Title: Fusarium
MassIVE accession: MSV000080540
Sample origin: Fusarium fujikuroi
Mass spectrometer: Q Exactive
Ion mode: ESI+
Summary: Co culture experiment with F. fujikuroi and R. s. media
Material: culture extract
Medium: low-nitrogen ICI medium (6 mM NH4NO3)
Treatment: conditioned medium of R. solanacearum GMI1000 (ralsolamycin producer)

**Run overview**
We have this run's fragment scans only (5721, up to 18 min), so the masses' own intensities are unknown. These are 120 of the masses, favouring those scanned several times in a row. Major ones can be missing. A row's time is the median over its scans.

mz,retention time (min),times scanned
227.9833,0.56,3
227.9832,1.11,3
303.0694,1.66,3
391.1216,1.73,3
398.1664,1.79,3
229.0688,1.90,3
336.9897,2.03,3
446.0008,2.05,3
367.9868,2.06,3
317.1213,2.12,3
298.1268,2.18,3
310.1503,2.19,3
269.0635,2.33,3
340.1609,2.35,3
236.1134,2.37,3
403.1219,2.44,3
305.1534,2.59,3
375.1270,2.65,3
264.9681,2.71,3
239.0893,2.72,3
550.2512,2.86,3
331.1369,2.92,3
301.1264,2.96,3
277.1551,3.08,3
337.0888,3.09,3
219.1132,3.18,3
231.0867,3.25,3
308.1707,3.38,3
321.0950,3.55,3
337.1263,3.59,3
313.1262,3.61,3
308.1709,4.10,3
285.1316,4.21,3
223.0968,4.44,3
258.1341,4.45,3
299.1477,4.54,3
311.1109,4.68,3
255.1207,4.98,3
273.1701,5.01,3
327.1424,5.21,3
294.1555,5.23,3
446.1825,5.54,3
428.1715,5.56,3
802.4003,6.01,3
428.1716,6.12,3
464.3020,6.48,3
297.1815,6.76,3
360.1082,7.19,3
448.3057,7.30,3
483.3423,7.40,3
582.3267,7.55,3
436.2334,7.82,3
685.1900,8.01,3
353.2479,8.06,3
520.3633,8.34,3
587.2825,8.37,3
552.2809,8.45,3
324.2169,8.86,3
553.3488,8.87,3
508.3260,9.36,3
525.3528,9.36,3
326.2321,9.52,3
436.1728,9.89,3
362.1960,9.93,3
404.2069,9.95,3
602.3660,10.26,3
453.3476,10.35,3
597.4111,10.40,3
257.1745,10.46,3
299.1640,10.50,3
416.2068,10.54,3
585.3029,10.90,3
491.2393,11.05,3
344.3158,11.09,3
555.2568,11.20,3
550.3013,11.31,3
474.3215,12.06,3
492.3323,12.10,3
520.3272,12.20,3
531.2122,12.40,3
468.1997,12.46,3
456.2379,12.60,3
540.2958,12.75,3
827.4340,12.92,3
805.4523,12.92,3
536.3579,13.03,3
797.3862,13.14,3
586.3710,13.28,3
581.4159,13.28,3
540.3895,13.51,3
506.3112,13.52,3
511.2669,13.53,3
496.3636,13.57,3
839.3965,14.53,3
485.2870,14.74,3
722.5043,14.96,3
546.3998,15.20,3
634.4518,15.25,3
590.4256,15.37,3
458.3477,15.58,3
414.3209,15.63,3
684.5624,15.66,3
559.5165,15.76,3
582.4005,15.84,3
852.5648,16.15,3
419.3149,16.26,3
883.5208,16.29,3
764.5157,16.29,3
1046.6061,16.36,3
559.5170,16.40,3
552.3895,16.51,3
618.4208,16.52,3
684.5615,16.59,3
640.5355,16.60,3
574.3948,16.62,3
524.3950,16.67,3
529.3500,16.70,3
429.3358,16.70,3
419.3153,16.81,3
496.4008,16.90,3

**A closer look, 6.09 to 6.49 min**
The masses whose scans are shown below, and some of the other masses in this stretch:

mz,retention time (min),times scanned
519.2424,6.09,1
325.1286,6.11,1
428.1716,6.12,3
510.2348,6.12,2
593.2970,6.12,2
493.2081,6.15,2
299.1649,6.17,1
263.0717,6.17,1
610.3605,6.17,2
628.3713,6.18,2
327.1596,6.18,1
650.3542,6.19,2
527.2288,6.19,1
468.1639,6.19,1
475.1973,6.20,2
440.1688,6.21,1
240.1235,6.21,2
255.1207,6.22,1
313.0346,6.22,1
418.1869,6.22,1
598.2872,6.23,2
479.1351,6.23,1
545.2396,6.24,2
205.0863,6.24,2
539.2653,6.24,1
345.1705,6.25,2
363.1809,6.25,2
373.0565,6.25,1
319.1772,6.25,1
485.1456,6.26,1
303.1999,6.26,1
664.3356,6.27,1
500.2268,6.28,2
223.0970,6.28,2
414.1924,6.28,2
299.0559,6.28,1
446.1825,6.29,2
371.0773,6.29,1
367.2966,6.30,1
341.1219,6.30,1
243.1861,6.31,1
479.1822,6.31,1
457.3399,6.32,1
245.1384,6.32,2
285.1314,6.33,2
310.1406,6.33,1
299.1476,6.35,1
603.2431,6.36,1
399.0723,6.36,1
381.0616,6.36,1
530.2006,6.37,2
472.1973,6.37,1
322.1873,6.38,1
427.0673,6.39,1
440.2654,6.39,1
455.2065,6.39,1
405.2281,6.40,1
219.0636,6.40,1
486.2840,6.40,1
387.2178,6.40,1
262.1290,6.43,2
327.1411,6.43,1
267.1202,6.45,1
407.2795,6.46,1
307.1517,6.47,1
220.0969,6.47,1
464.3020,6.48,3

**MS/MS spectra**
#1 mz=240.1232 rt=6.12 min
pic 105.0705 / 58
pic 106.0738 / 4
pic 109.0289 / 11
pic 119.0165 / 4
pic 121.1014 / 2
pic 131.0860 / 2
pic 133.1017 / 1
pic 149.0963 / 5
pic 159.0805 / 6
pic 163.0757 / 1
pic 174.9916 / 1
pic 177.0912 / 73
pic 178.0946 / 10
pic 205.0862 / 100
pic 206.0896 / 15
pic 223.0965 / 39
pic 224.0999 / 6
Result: Assigned ions: 205.0862 C12H13O3+, 177.0912 C11H13O2+. Composition C12H18NO4+; not identified further. Estimated probability 0.99.

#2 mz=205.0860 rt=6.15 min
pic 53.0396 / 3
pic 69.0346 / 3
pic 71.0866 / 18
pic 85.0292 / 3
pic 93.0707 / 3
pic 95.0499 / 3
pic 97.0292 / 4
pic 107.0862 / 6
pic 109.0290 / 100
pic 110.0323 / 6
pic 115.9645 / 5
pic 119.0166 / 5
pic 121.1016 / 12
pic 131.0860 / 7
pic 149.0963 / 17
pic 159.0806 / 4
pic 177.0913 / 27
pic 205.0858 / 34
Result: Assigned product ions: 177.0913 C11H13O2+, 149.0963 C10H13O+, 121.1016 C9H13+, 109.0290 C6H5O2+. Tentative composition C12H13O3+. Estimated probability 0.80.

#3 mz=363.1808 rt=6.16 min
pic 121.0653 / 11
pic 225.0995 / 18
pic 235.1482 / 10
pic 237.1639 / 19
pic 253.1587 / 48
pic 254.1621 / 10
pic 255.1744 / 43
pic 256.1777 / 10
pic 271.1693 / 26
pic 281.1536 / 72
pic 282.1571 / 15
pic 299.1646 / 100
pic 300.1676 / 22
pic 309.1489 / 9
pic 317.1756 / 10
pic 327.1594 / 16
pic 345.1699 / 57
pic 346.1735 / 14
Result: Peaks explained: 299.1646 C19H23O3+, 281.1536 C19H21O2+. Ion C20H27O6+, likely [M+H]+ of C20H26O6; structure open. Estimated probability 0.86. Class: Prenol lipids.

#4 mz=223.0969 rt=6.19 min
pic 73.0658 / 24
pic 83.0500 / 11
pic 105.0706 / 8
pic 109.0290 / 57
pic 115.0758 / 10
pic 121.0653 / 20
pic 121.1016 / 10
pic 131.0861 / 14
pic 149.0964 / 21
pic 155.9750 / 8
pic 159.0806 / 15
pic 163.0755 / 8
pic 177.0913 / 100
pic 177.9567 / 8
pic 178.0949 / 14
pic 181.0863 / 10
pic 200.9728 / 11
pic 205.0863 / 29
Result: Fragment formulas: 205.0863 C12H13O3+, 177.0913 C11H13O2+, 109.0290 C6H5O2+, 73.0658 C4H9O+. Ion C12H15O4+, likely [M+H]+ of C12H14O4; structure open. Estimated probability 0.97.

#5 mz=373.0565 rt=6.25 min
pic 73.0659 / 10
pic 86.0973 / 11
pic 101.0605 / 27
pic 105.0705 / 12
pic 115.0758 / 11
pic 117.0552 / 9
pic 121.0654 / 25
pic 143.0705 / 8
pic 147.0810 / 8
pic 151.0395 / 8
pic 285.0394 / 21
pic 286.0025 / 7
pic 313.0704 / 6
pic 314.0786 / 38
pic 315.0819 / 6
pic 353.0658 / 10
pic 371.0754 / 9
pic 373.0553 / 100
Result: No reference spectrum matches. No confident formula. Small ions: 121.0654 C8H9O+, 115.0758 C6H11O2+, 105.0705 C8H9+, 101.0605 C5H9O2+, 86.0973 C5H12N+. Commonly read as 86.0973 (leucine or isoleucine immonium), though other structures fit.

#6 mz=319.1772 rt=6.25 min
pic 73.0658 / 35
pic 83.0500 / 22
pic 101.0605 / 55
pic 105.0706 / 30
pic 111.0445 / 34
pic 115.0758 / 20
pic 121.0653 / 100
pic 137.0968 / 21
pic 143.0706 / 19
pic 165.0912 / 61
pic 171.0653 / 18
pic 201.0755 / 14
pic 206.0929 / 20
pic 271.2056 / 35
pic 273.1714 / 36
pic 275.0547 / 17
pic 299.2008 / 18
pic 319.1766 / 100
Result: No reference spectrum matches. Candidate ion formulas, none certain: C16H23N4O3+ 0.28. Small ions: 121.0653 C8H9O+, 111.0445 C6H7O2+, 105.0706 C8H9+, 101.0605 C5H9O2+, 83.0500 C5H7O+.

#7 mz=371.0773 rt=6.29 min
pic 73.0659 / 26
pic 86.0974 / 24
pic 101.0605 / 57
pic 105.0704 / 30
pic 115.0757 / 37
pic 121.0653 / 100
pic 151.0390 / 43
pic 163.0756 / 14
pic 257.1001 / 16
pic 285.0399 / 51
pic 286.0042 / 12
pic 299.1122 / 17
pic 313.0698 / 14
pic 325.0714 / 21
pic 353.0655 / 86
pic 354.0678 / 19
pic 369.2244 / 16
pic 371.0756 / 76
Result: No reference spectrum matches. No confident formula. Small ions: 121.0653 C8H9O+, 115.0757 C6H11O2+, 105.0704 C8H9+, 101.0605 C5H9O2+, 86.0974 C5H12N+. Commonly read as 86.0974 (leucine or isoleucine immonium), though other structures fit.

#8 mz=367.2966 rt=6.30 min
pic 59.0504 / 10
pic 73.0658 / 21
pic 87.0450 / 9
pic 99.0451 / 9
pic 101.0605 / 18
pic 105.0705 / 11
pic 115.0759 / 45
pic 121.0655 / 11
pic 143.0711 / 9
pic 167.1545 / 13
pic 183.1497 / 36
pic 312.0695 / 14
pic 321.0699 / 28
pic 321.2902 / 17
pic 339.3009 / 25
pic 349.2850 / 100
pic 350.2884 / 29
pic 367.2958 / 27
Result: Assigned ions: 349.2850 C21H37N2O2+, 183.1497 C10H19N2O+, 115.0759 C6H11O2+. Tentative composition C21H39N2O3+. Estimated probability 0.77.

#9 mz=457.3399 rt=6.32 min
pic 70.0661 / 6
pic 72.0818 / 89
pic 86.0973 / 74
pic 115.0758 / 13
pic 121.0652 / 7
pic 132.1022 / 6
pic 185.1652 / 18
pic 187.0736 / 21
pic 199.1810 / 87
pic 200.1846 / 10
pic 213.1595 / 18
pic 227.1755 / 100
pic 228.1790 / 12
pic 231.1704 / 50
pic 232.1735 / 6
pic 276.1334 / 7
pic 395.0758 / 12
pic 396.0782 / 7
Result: Fragment formulas: 231.1704 C11H23N2O3+, 227.1755 C12H23N2O2+, 199.1810 C11H23N2O+, 185.1652 C10H21N2O+, 86.0973 C5H12N+, 72.0818 C4H10N+. Ion C23H45N4O5+, likely [M+H]+ of C23H44N4O5; structure open. Estimated probability 0.93.

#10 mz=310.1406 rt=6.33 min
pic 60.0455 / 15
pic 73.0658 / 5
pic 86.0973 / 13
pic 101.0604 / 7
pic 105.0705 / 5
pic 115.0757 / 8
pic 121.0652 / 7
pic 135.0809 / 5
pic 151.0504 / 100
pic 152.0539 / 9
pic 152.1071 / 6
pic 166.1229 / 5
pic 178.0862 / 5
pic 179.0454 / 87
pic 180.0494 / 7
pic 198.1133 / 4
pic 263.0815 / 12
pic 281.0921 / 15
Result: Assigned ions: 179.0454 C8H7N2O3+, 151.0504 C7H7N2O2+, 60.0455 C2H6NO+. Ion C14H20N3O5+, likely [M+H]+ of C14H19N3O5; structure open. Estimated probability 0.98. Class: Carboxylic acids and derivatives.

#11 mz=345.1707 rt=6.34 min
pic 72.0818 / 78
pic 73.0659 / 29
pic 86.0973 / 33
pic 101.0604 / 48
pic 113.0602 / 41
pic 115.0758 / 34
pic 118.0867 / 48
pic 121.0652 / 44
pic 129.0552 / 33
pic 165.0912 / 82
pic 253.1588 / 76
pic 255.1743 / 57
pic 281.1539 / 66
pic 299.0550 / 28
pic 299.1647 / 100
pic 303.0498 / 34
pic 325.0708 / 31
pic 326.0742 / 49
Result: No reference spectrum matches. No confident formula. Small ions: 121.0652 C8H9O+, 118.0867 C5H12NO2+, 115.0758 C6H11O2+, 113.0602 C6H9O2+, 101.0604 C5H9O2+.

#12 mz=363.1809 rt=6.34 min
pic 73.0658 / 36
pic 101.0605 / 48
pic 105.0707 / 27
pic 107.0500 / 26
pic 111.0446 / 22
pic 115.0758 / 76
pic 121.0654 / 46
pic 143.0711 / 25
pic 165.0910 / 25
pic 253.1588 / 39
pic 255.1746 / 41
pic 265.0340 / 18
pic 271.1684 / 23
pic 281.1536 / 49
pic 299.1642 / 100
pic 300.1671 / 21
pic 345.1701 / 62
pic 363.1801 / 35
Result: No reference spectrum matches. No confident formula. Small ions: 121.0654 C8H9O+, 115.0758 C6H11O2+, 105.0707 C8H9+, 101.0605 C5H9O2+, 73.0658 C4H9O+.

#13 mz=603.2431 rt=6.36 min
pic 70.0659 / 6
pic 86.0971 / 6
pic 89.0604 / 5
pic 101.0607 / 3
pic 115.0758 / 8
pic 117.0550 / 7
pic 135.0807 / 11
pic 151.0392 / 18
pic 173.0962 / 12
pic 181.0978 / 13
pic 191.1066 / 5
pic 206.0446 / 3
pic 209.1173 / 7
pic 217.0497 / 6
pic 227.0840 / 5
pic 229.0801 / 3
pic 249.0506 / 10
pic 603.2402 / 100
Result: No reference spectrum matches. No confident formula. Small ions: 135.0807 C9H11O+, 117.0550 C5H9O3+, 115.0758 C6H11O2+, 86.0971 C5H12N+, 70.0659 C4H8N+. Commonly read as 86.0971 (leucine or isoleucine immonium), 70.0659 (proline immonium), though other structures fit.

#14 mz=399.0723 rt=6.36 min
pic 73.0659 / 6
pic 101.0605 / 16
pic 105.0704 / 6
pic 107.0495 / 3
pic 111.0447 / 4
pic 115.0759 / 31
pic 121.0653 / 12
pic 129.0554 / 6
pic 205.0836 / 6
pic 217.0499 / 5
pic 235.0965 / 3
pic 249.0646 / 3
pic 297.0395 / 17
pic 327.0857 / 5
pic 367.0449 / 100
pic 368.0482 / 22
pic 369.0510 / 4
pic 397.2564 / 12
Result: Peaks explained: 367.0449 C16H11F3N2O3P+, 121.0653 C8H9O+. Ion C17H15F3N2O4P+; neutral C17H14F3N2O4P, RDBE 11; structure open.

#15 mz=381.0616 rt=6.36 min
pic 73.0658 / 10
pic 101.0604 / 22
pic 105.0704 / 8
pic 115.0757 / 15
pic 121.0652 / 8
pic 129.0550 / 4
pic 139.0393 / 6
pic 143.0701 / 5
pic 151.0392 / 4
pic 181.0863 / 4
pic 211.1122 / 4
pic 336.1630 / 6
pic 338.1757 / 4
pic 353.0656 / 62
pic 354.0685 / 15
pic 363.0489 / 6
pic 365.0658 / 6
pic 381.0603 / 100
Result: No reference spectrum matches. Candidate ion formulas, none certain: C20H13O8+ 0.52. Top candidate: [M+H]+ of C20H12O8. If C20H13O8+: assigned product ions: 353.0656 C19H13O7+, 151.0392 C8H7O3+.

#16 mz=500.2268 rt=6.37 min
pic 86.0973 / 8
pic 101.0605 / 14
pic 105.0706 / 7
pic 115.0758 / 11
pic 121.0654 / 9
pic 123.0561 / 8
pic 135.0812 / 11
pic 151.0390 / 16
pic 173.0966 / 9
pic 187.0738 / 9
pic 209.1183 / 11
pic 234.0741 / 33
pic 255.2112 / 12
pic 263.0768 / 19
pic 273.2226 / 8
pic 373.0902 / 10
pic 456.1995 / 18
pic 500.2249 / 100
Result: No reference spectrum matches. No confident formula. Small ions: 135.0812 C9H11O+, 123.0561 C6H7N2O+, 121.0654 C8H9O+, 115.0758 C6H11O2+, 101.0605 C5H9O2+.

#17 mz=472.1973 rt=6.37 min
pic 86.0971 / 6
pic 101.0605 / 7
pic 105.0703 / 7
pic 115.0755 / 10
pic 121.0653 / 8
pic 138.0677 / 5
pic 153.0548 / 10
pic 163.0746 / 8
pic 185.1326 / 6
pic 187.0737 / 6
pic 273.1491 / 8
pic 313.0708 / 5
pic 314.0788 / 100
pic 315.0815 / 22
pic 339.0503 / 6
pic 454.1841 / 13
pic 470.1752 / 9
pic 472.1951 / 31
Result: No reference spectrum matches. No confident formula. Small ions: 121.0653 C8H9O+, 105.0703 C8H9+, 101.0605 C5H9O2+, 86.0971 C5H12N+.

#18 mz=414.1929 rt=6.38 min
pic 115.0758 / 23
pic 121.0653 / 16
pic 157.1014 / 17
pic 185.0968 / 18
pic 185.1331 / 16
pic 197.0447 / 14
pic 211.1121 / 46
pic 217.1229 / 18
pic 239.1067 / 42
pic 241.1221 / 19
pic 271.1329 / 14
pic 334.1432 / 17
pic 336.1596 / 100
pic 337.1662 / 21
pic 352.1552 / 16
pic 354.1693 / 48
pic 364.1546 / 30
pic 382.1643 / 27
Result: Assigned ions: 354.1693 C21H24NO4+, 336.1596 C21H22NO3+. Ion C23H28NO6+, likely [M+H]+ of C23H27NO6; structure open. Estimated probability 0.86.

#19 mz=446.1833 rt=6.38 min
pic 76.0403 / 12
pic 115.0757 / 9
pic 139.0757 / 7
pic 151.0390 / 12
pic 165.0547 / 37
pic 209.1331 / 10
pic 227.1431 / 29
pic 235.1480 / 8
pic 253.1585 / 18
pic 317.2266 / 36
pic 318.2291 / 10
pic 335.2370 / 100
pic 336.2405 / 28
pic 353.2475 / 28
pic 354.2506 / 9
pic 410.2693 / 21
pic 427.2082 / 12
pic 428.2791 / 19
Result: Tentative composition C23H28NO8+. This scan alone may not settle the call. Much of the strong signal is not assigned to this ion.

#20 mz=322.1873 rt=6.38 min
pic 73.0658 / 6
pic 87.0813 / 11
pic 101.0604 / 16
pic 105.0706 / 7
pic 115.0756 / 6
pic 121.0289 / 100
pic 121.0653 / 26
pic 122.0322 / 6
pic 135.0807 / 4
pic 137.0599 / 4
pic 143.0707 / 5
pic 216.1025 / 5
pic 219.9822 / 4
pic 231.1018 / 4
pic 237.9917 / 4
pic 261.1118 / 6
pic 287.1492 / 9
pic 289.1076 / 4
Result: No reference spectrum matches. No confident formula. Small ions: 121.0653 C8H9O+, 115.0756 C6H11O2+, 105.0706 C8H9+, 101.0604 C5H9O2+, 87.0813 C5H11O+.

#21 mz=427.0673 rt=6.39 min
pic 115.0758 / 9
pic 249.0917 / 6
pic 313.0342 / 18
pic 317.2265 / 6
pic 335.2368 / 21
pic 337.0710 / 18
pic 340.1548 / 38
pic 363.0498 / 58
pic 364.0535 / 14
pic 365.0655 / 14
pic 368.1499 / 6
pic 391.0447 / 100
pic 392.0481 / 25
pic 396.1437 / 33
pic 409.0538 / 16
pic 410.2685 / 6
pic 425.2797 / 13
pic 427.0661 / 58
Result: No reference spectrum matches. No confident formula. Small ions: 115.0758 C6H11O2+.

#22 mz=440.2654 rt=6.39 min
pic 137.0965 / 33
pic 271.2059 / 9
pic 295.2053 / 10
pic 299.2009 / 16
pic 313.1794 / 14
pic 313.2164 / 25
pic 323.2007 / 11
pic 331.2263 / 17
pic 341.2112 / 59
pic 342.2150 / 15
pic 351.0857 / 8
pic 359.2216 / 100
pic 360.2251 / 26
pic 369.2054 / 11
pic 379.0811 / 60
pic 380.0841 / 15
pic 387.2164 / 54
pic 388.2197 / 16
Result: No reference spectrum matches. No confident formula. Small ions: 137.0965 C9H13O+.

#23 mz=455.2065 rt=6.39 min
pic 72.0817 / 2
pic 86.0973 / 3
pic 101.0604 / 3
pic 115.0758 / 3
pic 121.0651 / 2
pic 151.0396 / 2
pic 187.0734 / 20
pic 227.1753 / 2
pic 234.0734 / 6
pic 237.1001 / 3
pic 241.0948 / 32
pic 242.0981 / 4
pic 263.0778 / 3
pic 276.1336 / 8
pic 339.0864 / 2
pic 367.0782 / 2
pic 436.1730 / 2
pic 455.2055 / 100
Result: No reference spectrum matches. No confident formula. Small ions: 121.0651 C8H9O+, 115.0758 C6H11O2+, 101.0604 C5H9O2+, 86.0973 C5H12N+, 72.0817 C4H10N+.

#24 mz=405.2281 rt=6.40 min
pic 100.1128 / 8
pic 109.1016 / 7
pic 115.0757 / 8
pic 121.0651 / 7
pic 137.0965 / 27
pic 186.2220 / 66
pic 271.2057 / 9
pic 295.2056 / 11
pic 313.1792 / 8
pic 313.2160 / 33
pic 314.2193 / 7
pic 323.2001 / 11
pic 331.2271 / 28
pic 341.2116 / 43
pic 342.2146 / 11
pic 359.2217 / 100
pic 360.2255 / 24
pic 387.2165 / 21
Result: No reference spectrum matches. No confident formula. Small ions: 137.0965 C9H13O+, 121.0651 C8H9O+, 115.0757 C6H11O2+, 109.1016 C8H13+, 100.1128 C6H14N+.

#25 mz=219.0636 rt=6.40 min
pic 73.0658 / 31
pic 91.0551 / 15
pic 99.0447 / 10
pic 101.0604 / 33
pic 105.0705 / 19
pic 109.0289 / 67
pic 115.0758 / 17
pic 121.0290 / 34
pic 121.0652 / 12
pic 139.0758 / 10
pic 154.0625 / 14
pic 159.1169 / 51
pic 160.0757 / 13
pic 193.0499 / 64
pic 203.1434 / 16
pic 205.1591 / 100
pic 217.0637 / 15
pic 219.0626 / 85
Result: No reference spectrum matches. No confident formula. Small ions: 115.0758 C6H11O2+, 109.0289 C6H5O2+, 105.0705 C8H9+, 101.0604 C5H9O2+, 73.0658 C4H9O+.

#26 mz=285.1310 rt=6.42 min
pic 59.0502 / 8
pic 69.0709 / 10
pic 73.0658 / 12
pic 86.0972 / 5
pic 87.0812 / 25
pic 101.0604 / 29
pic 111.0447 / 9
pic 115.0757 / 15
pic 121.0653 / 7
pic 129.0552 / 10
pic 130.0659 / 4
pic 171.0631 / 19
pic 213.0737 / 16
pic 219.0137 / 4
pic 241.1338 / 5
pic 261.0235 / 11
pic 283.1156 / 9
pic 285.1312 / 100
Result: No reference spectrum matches. No confident formula. Small ions: 129.0552 C6H9O3+, 121.0653 C8H9O+, 115.0757 C6H11O2+, 101.0604 C5H9O2+, 87.0812 C5H11O+.

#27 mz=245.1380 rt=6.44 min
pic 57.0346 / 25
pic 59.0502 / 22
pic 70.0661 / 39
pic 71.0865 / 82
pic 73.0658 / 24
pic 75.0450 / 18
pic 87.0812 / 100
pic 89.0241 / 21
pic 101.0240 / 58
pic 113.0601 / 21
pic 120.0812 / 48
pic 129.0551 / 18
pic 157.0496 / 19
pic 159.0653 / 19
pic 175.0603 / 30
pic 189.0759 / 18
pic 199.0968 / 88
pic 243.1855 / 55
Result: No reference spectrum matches. No confident formula. Mass differences fit C2H6O to 199.0968, C4H8 to 189.0759. Small ions: 120.0812 C8H10N+, 101.0240 C4H5O3+, 87.0812 C5H11O+, 71.0865 C5H11+, 70.0661 C4H8N+. Commonly read as 120.0812 (phenylalanine immonium), 70.0661 (proline immonium), though other structures fit.

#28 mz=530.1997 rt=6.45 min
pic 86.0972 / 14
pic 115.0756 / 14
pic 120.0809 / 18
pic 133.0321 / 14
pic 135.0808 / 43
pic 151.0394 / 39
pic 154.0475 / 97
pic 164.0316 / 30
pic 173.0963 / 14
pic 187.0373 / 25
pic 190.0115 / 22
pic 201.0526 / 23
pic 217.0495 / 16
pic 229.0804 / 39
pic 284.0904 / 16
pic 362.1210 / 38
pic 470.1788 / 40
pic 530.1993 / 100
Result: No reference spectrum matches. Candidate ion formulas, none certain: C25H33NNaO10+ 0.22. Mass differences fit C2H4O2 to 470.1788. Small ions: 135.0808 C9H11O+, 120.0809 C8H10N+, 115.0756 C6H11O2+, 86.0972 C5H12N+. Commonly read as 120.0809 (phenylalanine immonium), though other structures fit.

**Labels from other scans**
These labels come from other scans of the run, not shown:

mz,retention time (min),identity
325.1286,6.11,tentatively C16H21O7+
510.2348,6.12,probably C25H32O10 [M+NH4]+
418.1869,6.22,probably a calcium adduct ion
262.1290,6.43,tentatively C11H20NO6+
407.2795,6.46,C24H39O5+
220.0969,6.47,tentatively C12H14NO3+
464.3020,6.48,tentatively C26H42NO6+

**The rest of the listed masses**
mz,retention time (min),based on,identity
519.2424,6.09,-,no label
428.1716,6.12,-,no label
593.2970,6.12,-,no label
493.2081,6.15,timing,probably [M+H]+ of the molecule that gives 510.2348 (C25H32O10)
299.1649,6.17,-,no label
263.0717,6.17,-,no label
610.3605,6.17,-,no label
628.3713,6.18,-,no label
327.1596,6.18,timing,probably [M+H-2H2O]+ of the molecule that gives 363.1809 (C20H26O6)
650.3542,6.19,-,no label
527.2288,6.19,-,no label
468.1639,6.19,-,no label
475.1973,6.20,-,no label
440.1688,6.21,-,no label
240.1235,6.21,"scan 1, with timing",probably [M+NH4]+ of the molecule that gives 223.0970 (C12H14O4)
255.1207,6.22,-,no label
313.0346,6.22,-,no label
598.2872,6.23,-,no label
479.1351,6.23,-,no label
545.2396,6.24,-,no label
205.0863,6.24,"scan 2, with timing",probably [M+H-H2O]+ of the molecule that gives 223.0970 (C12H14O4)
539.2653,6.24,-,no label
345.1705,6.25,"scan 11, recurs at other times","no label (perhaps background, or a peak's tail)"
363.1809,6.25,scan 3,probably C20H26O6 [M+H]+
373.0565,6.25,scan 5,no label
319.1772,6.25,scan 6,no label
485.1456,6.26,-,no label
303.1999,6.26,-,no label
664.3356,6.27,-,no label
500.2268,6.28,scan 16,no label
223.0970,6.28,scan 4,probably C12H14O4 [M+H]+
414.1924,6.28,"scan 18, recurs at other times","probably C23H27NO6 [M+H]+ (perhaps background, or a peak's tail)"
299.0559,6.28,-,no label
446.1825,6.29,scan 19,tentatively C23H28NO8+ (the spectrum may be mixed)
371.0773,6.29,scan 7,no label
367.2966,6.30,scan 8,tentatively C21H39N2O3+
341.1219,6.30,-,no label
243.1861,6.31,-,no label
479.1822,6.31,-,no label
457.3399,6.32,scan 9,probably C23H44N4O5 [M+H]+
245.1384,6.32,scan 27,no label
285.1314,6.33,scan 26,no label
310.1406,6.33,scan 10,probably C14H19N3O5 [M+H]+
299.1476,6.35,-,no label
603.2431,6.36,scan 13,no label
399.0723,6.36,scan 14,C17H15F3N2O4P+
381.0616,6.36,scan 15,no label
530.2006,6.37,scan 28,no label
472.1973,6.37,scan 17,no label
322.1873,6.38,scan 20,no label
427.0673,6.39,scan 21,no label
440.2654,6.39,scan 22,no label
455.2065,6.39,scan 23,no label
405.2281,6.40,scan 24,no label
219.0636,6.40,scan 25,no label
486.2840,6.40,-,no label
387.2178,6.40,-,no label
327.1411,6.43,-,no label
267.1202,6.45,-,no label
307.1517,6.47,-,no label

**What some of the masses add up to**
- At 6.12 min, 2 masses probably come from one molecule, C25H32O10: 510.2348 [M+NH4]+ and 493.2081 [M+H]+.
- At 6.25 min, 2 masses probably come from one molecule, C20H26O6: 363.1809 [M+H]+ and 327.1596 [M+H-2H2O]+.
- At 6.28 min, 3 masses probably come from one molecule, C12H14O4: 223.0970 [M+H]+, 240.1235 [M+NH4]+ and 205.0863 [M+H-H2O]+.